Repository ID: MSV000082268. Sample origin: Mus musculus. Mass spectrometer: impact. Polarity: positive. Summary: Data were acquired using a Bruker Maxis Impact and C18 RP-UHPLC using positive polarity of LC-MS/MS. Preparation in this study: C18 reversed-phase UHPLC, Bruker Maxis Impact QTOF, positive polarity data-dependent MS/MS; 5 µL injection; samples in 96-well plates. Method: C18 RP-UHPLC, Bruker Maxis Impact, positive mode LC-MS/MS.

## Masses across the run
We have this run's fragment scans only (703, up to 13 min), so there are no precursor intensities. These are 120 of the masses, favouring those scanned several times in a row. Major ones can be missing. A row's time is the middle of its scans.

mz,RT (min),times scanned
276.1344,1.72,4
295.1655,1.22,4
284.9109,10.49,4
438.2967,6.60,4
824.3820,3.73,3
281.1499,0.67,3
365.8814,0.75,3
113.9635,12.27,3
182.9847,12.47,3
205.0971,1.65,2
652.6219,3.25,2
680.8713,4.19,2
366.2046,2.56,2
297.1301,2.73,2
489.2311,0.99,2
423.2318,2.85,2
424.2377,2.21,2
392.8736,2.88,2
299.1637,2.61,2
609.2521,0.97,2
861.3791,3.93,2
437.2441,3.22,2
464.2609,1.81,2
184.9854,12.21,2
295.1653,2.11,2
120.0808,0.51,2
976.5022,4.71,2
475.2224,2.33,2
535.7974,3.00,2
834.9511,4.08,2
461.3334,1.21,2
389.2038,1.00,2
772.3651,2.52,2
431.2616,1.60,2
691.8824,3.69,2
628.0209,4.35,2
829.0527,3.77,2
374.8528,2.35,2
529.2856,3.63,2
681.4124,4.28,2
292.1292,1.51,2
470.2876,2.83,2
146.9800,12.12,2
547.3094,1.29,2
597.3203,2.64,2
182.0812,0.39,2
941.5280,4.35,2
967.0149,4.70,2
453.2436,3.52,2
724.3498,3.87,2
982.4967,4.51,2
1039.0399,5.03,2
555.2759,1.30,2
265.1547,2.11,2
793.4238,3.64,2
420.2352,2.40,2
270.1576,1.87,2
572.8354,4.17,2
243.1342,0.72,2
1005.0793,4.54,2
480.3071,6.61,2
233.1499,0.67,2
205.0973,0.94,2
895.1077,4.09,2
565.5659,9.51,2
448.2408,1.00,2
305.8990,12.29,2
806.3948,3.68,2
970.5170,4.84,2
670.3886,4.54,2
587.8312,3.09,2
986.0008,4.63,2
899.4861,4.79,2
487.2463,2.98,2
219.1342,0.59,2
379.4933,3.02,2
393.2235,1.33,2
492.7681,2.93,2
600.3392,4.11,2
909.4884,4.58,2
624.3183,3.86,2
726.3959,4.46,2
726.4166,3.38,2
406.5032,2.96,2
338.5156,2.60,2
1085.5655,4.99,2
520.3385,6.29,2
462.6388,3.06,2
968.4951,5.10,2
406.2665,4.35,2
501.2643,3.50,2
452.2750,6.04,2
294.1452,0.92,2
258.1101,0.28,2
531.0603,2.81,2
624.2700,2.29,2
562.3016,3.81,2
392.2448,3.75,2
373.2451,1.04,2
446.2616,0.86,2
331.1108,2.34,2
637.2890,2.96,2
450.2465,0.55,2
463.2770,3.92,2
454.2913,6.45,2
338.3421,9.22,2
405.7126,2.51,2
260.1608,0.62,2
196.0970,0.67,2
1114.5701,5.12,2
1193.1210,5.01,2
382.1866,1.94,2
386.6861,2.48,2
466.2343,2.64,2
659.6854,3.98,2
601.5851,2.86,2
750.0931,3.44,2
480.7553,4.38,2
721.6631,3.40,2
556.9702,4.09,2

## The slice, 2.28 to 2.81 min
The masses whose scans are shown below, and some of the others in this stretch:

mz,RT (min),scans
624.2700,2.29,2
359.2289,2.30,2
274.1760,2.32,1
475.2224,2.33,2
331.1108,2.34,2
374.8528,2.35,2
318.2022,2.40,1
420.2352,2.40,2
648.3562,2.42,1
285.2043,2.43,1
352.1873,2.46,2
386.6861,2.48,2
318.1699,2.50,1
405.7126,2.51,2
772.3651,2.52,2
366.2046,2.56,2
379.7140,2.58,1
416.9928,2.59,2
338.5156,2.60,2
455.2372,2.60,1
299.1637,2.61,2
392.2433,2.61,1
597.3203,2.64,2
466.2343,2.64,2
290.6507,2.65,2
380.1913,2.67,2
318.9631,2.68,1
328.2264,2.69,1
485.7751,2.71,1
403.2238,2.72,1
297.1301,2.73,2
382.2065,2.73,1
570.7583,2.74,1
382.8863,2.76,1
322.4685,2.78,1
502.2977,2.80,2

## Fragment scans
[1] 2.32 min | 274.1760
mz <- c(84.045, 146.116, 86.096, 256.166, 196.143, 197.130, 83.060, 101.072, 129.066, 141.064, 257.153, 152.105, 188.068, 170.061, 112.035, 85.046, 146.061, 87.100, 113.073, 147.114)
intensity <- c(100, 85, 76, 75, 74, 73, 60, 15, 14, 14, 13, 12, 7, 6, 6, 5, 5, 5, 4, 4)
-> Likely formula C12H23N3O4 ([M+H]+, ion C12H24N3O4+). (p = 0.98).
Assigned peaks:
- 256.166 C12H22N3O3+ (H2O lost)
- 197.130 C10H17N2O2+ (C2H7NO2 lost)
- 196.143 C10H18N3O+ (C2H6O3 lost)
- 188.068 C6H10N3O4+ (C6H14 lost)
- 152.105 C9H14NO+
- 147.114 C6H15N2O2+
- 146.116 C7H16NO2+
- 146.061 C9H8NO+
- 141.064 C6H9N2O2+
- 129.066 C5H9N2O2+
- 101.072 C4H9N2O+
- 86.096 C5H12N+
- 84.045 C4H6NO+
- 83.060 C4H7N2+
Candidates for C12H23N3O4 [M+H]+, with the chance of each:
- COC(=O)C(CC(C)C)NC(=O)C(N)CCC(N)=O (in silico): 18%
- something else: 82%

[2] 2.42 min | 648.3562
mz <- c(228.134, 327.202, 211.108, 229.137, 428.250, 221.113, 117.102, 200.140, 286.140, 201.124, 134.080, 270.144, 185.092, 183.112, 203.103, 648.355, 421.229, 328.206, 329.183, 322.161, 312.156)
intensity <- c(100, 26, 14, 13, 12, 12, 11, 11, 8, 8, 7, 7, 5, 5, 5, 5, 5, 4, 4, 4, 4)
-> Small ions: 134.080 C5H12NO3+, 117.102 C5H13N2O+. No formula scored well. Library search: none.

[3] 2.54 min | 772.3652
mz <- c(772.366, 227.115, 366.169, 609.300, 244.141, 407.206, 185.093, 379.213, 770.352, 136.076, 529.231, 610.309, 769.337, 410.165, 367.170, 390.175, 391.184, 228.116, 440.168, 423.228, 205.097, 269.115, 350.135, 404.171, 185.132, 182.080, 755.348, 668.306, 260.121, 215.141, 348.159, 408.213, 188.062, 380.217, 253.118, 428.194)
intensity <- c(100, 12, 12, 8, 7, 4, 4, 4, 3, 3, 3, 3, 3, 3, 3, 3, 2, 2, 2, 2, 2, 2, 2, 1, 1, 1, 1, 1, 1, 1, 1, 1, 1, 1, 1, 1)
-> Likely formula C35H49N9O11 ([M+H]+, ion C35H50N9O11+). A better scan would help confirm this. (p = 0.76).
Assigned peaks:
- 772.366 C35H50N9O11+ precursor
- 610.309 C29H40N9O6+
- 244.141 C9H18N5O3+
- 205.097 C11H13N2O2+
- 185.132 C14H17+
- 185.093 C8H13N2O3+
- 136.076 C8H10NO+
Candidates for C35H49N9O11 [M+H]+, with the chance of each:
- N=C(N)NCCCC(NC(=O)C(N)CO)C(=O)NC(Cc1ccc(O)cc1)C(=O)N1CCCC1C(=O)NC(CO)C(=O)NC(Cc1ccc(O)cc1)C(=O)O (in silico): 16%
- something else: 84%

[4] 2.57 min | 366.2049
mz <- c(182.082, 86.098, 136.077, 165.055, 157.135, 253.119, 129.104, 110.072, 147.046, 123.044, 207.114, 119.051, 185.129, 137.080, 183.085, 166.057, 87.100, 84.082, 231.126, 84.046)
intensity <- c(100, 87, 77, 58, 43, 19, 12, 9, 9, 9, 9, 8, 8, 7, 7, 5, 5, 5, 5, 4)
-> Likely formula C18H27N3O5 ([M+H]+, ion C18H28N3O5+). A better scan would help confirm this. (p = 0.85).
Assigned peaks:
- 207.114 C11H15N2O2+
- 185.129 C9H17N2O2+
- 182.082 C9H12NO3+
- 165.055 C9H9O3+
- 157.135 C8H17N2O+
- 136.077 C8H10NO+
- 123.044 C7H7O2+
- 86.098 C5H12N+
- 84.082 C5H10N+
- 84.046 C4H6NO+
Candidates for C18H27N3O5 [M+H]+, with the chance of each:
- Ile-Ala-Tyr, CCC(C)C(N)C(=O)NC(C)C(=O)NC(Cc1ccc(O)cc1)C(=O)O: 6%
- Leu-Ala-Tyr, CC(C)CC(N)C(=O)NC(C)C(=O)NC(Cc1ccc(O)cc1)C(=O)O: 5%
- something else: 89%

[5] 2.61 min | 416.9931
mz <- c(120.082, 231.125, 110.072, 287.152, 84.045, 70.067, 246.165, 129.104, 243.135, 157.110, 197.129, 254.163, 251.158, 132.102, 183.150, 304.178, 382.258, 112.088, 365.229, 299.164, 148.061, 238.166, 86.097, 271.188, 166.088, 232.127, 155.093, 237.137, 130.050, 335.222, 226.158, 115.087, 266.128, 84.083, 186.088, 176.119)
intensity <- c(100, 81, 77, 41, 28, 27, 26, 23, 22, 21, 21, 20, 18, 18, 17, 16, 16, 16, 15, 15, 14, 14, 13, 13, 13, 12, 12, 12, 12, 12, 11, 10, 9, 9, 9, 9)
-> Small ions: 115.087 C5H11N2O+, 86.097 C5H12N+, 84.045 C4H6NO+, 70.067 C4H8N+. No formula scored well. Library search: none.

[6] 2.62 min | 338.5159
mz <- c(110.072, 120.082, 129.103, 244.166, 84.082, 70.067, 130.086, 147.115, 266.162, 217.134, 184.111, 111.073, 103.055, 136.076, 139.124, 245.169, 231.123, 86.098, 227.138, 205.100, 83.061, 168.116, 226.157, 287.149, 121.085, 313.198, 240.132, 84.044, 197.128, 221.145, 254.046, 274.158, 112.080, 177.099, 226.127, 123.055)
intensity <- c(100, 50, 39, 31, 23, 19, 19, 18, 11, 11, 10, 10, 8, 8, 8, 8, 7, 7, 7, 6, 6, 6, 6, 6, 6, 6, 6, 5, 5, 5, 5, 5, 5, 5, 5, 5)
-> Small ions: 86.098 C5H12N+, 84.082 C5H10N+, 83.061 C4H7N2+. No formula scored well. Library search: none.

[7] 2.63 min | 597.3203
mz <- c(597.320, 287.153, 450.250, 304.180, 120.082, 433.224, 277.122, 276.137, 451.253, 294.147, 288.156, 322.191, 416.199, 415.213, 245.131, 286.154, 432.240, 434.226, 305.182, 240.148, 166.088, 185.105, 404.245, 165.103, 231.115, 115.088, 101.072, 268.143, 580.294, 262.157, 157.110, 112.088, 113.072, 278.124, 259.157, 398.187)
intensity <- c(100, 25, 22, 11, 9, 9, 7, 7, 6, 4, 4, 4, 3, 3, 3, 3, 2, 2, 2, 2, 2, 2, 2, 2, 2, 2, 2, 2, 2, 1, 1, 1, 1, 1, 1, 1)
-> Likely formula C29H40N8O6 ([M+H]+, ion C29H41N8O6+). A better scan would help confirm this. (p = 0.74).
Assigned peaks:
- 597.320 C29H41N8O6+ precursor
- 450.250 C25H32N5O3+
- 433.224 C25H29N4O3+
- 322.191 C20H24N3O+
- 287.153 C20H19N2+
- 286.154 C16H20N3O2+
- 259.157 C14H19N4O+
- 165.103 C9H13N2O+
- 115.088 C5H11N2O+
- 113.072 C5H9N2O+
- 112.088 C5H10N3+
- 101.072 C4H9N2O+
Candidates for C29H40N8O6 [M+H]+, with the chance of each:
- N=C(N)NCCCC(NC(=O)C(N)Cc1ccccc1)C(=O)NC(CCC(N)=O)C(=O)NC(Cc1ccccc1)C(=O)O (in silico): 16%
- something else: 84%

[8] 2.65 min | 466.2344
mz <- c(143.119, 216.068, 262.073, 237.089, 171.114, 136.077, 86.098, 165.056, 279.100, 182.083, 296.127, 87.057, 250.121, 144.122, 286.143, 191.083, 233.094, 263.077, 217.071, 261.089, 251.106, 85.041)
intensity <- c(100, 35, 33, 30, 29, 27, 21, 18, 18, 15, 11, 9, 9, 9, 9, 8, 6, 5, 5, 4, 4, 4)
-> Likely formula C21H31N5O7 ([M+H]+, ion C21H32N5O7+). (p = 0.78). Likely class: Polypeptides. A better scan would help confirm this.
Assigned peaks:
- 286.143 C17H20NO3+
- 262.073 C13H12NO5+
- 251.106 C17H15O2+
- 171.114 C8H15N2O2+
- 165.056 C9H9O3+
- 143.119 C7H15N2O+
- 136.077 C8H10NO+
- 87.057 C3H7N2O+
- 86.098 C5H12N+
- 85.041 C3H5N2O+
Candidates for C21H31N5O7 [M+H]+, with the chance of each:
- CC(C)CC(NC(=O)CN)C(=O)NC(CC(N)=O)C(=O)NC(Cc1ccc(O)cc1)C(=O)O (in silico): 12%
- something else: 88%

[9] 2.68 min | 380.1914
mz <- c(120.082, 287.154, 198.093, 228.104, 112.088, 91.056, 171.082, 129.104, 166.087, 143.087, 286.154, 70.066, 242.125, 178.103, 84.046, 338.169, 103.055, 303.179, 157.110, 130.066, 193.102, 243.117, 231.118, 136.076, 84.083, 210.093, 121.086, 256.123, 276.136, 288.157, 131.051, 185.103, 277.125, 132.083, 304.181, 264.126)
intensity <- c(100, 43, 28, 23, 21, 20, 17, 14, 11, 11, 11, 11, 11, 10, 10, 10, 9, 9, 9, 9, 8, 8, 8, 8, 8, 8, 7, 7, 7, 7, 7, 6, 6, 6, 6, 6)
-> Small ions: 84.046 C4H6NO+, 70.066 C4H8N+. No formula scored well. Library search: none.

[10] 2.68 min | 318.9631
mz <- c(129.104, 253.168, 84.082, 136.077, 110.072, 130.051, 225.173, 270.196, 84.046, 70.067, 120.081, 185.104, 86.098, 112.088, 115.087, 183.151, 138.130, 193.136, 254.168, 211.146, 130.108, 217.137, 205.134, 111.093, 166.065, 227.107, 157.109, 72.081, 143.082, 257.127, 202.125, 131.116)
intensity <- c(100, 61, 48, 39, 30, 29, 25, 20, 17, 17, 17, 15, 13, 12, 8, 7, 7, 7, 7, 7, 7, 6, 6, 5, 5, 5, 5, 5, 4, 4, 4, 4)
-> Small ions: 115.087 C5H11N2O+, 111.093 C6H11N2+, 86.098 C5H12N+, 84.082 C5H10N+, 84.046 C4H6NO+, 70.067 C4H8N+. No formula scored well. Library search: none.

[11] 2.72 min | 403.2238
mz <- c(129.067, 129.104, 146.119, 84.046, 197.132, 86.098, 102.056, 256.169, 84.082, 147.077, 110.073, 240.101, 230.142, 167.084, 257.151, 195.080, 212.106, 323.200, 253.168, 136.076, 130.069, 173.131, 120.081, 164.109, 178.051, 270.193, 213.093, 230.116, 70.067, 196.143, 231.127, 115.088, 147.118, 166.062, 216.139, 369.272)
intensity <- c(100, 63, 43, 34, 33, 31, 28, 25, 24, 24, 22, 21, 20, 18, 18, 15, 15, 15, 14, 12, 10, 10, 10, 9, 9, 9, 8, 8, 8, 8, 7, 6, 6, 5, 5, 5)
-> Small ions: 146.119 C7H16NO2+, 115.088 C5H11N2O+, 102.056 C4H8NO2+, 86.098 C5H12N+, 84.082 C5H10N+, 84.046 C4H6NO+. No formula scored well. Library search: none.

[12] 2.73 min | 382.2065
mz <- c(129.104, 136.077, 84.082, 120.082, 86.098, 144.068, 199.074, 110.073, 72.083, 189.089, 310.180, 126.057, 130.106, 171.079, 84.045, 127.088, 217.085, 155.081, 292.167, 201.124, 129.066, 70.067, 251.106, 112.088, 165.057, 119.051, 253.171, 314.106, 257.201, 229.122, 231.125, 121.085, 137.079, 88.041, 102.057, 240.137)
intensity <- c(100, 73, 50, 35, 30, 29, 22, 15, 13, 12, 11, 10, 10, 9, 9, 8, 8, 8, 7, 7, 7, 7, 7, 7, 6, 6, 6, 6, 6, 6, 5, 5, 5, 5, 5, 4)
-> Small ions: 127.088 C6H11N2O+, 84.082 C5H10N+, 84.045 C4H6NO+. No formula scored well. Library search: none.

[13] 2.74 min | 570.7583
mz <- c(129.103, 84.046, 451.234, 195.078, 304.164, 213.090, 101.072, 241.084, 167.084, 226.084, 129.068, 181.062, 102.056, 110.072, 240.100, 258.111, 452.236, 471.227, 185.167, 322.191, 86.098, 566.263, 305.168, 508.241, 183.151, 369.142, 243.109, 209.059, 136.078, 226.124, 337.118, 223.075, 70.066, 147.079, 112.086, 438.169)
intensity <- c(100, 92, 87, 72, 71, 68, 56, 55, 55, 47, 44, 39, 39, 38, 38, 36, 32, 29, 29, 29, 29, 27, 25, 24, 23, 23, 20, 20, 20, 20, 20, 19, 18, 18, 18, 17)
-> Small ions: 102.056 C4H8NO2+, 101.072 C4H9N2O+, 86.098 C5H12N+, 84.046 C4H6NO+, 70.066 C4H8N+. No formula scored well. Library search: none.

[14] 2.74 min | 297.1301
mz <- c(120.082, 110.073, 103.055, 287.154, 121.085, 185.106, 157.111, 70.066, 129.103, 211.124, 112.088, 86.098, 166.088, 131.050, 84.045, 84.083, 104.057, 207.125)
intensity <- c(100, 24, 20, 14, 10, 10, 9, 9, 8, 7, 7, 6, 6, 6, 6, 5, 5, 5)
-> Small ions: 86.098 C5H12N+, 84.045 C4H6NO+, 70.066 C4H8N+. No formula scored well. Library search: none.

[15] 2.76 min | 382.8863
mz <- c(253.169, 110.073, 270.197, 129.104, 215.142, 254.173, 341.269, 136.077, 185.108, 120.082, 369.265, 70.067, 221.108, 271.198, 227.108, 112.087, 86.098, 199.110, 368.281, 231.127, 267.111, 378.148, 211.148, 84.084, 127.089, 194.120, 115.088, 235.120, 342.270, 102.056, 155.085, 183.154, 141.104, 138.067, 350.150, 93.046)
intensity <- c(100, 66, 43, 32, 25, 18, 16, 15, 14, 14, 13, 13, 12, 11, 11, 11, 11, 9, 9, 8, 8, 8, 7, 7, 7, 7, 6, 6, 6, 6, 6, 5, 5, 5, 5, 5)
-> Small ions: 115.088 C5H11N2O+, 102.056 C4H8NO2+, 86.098 C5H12N+. No formula scored well. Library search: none.

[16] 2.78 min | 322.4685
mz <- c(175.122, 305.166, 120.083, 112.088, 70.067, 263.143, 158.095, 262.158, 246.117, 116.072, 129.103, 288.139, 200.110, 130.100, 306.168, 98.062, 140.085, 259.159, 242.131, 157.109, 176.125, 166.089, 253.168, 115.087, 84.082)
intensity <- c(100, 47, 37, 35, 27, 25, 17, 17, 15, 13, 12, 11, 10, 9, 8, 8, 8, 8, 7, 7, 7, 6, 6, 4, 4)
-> Small ions: 116.072 C5H10NO2+, 98.062 C5H8NO+. No formula scored well. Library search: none.

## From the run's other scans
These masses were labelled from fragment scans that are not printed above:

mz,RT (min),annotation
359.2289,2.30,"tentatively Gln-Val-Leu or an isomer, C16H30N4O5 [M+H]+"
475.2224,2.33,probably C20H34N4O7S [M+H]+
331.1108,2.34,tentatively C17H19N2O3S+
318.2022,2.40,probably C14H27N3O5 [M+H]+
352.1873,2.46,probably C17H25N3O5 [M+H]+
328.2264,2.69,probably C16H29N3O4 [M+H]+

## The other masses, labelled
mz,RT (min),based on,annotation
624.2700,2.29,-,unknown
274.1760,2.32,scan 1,probably C12H23N3O4 [M+H]+
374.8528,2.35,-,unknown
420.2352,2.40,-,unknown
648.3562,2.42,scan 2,unknown
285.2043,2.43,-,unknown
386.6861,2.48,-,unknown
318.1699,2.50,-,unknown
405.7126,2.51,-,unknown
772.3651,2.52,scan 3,probably C35H49N9O11 [M+H]+
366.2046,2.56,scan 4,probably C18H27N3O5 [M+H]+
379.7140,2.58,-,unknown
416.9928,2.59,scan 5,unknown
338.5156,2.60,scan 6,unknown
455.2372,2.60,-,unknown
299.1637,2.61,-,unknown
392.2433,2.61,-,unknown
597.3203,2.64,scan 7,probably C29H40N8O6 [M+H]+
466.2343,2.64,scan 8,probably C21H31N5O7 [M+H]+
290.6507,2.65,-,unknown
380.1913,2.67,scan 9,unknown
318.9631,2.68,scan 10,unknown
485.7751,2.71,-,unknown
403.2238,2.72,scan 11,unknown
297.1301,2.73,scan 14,unknown
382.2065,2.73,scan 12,unknown
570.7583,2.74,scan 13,unknown
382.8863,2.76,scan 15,unknown
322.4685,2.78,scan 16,unknown
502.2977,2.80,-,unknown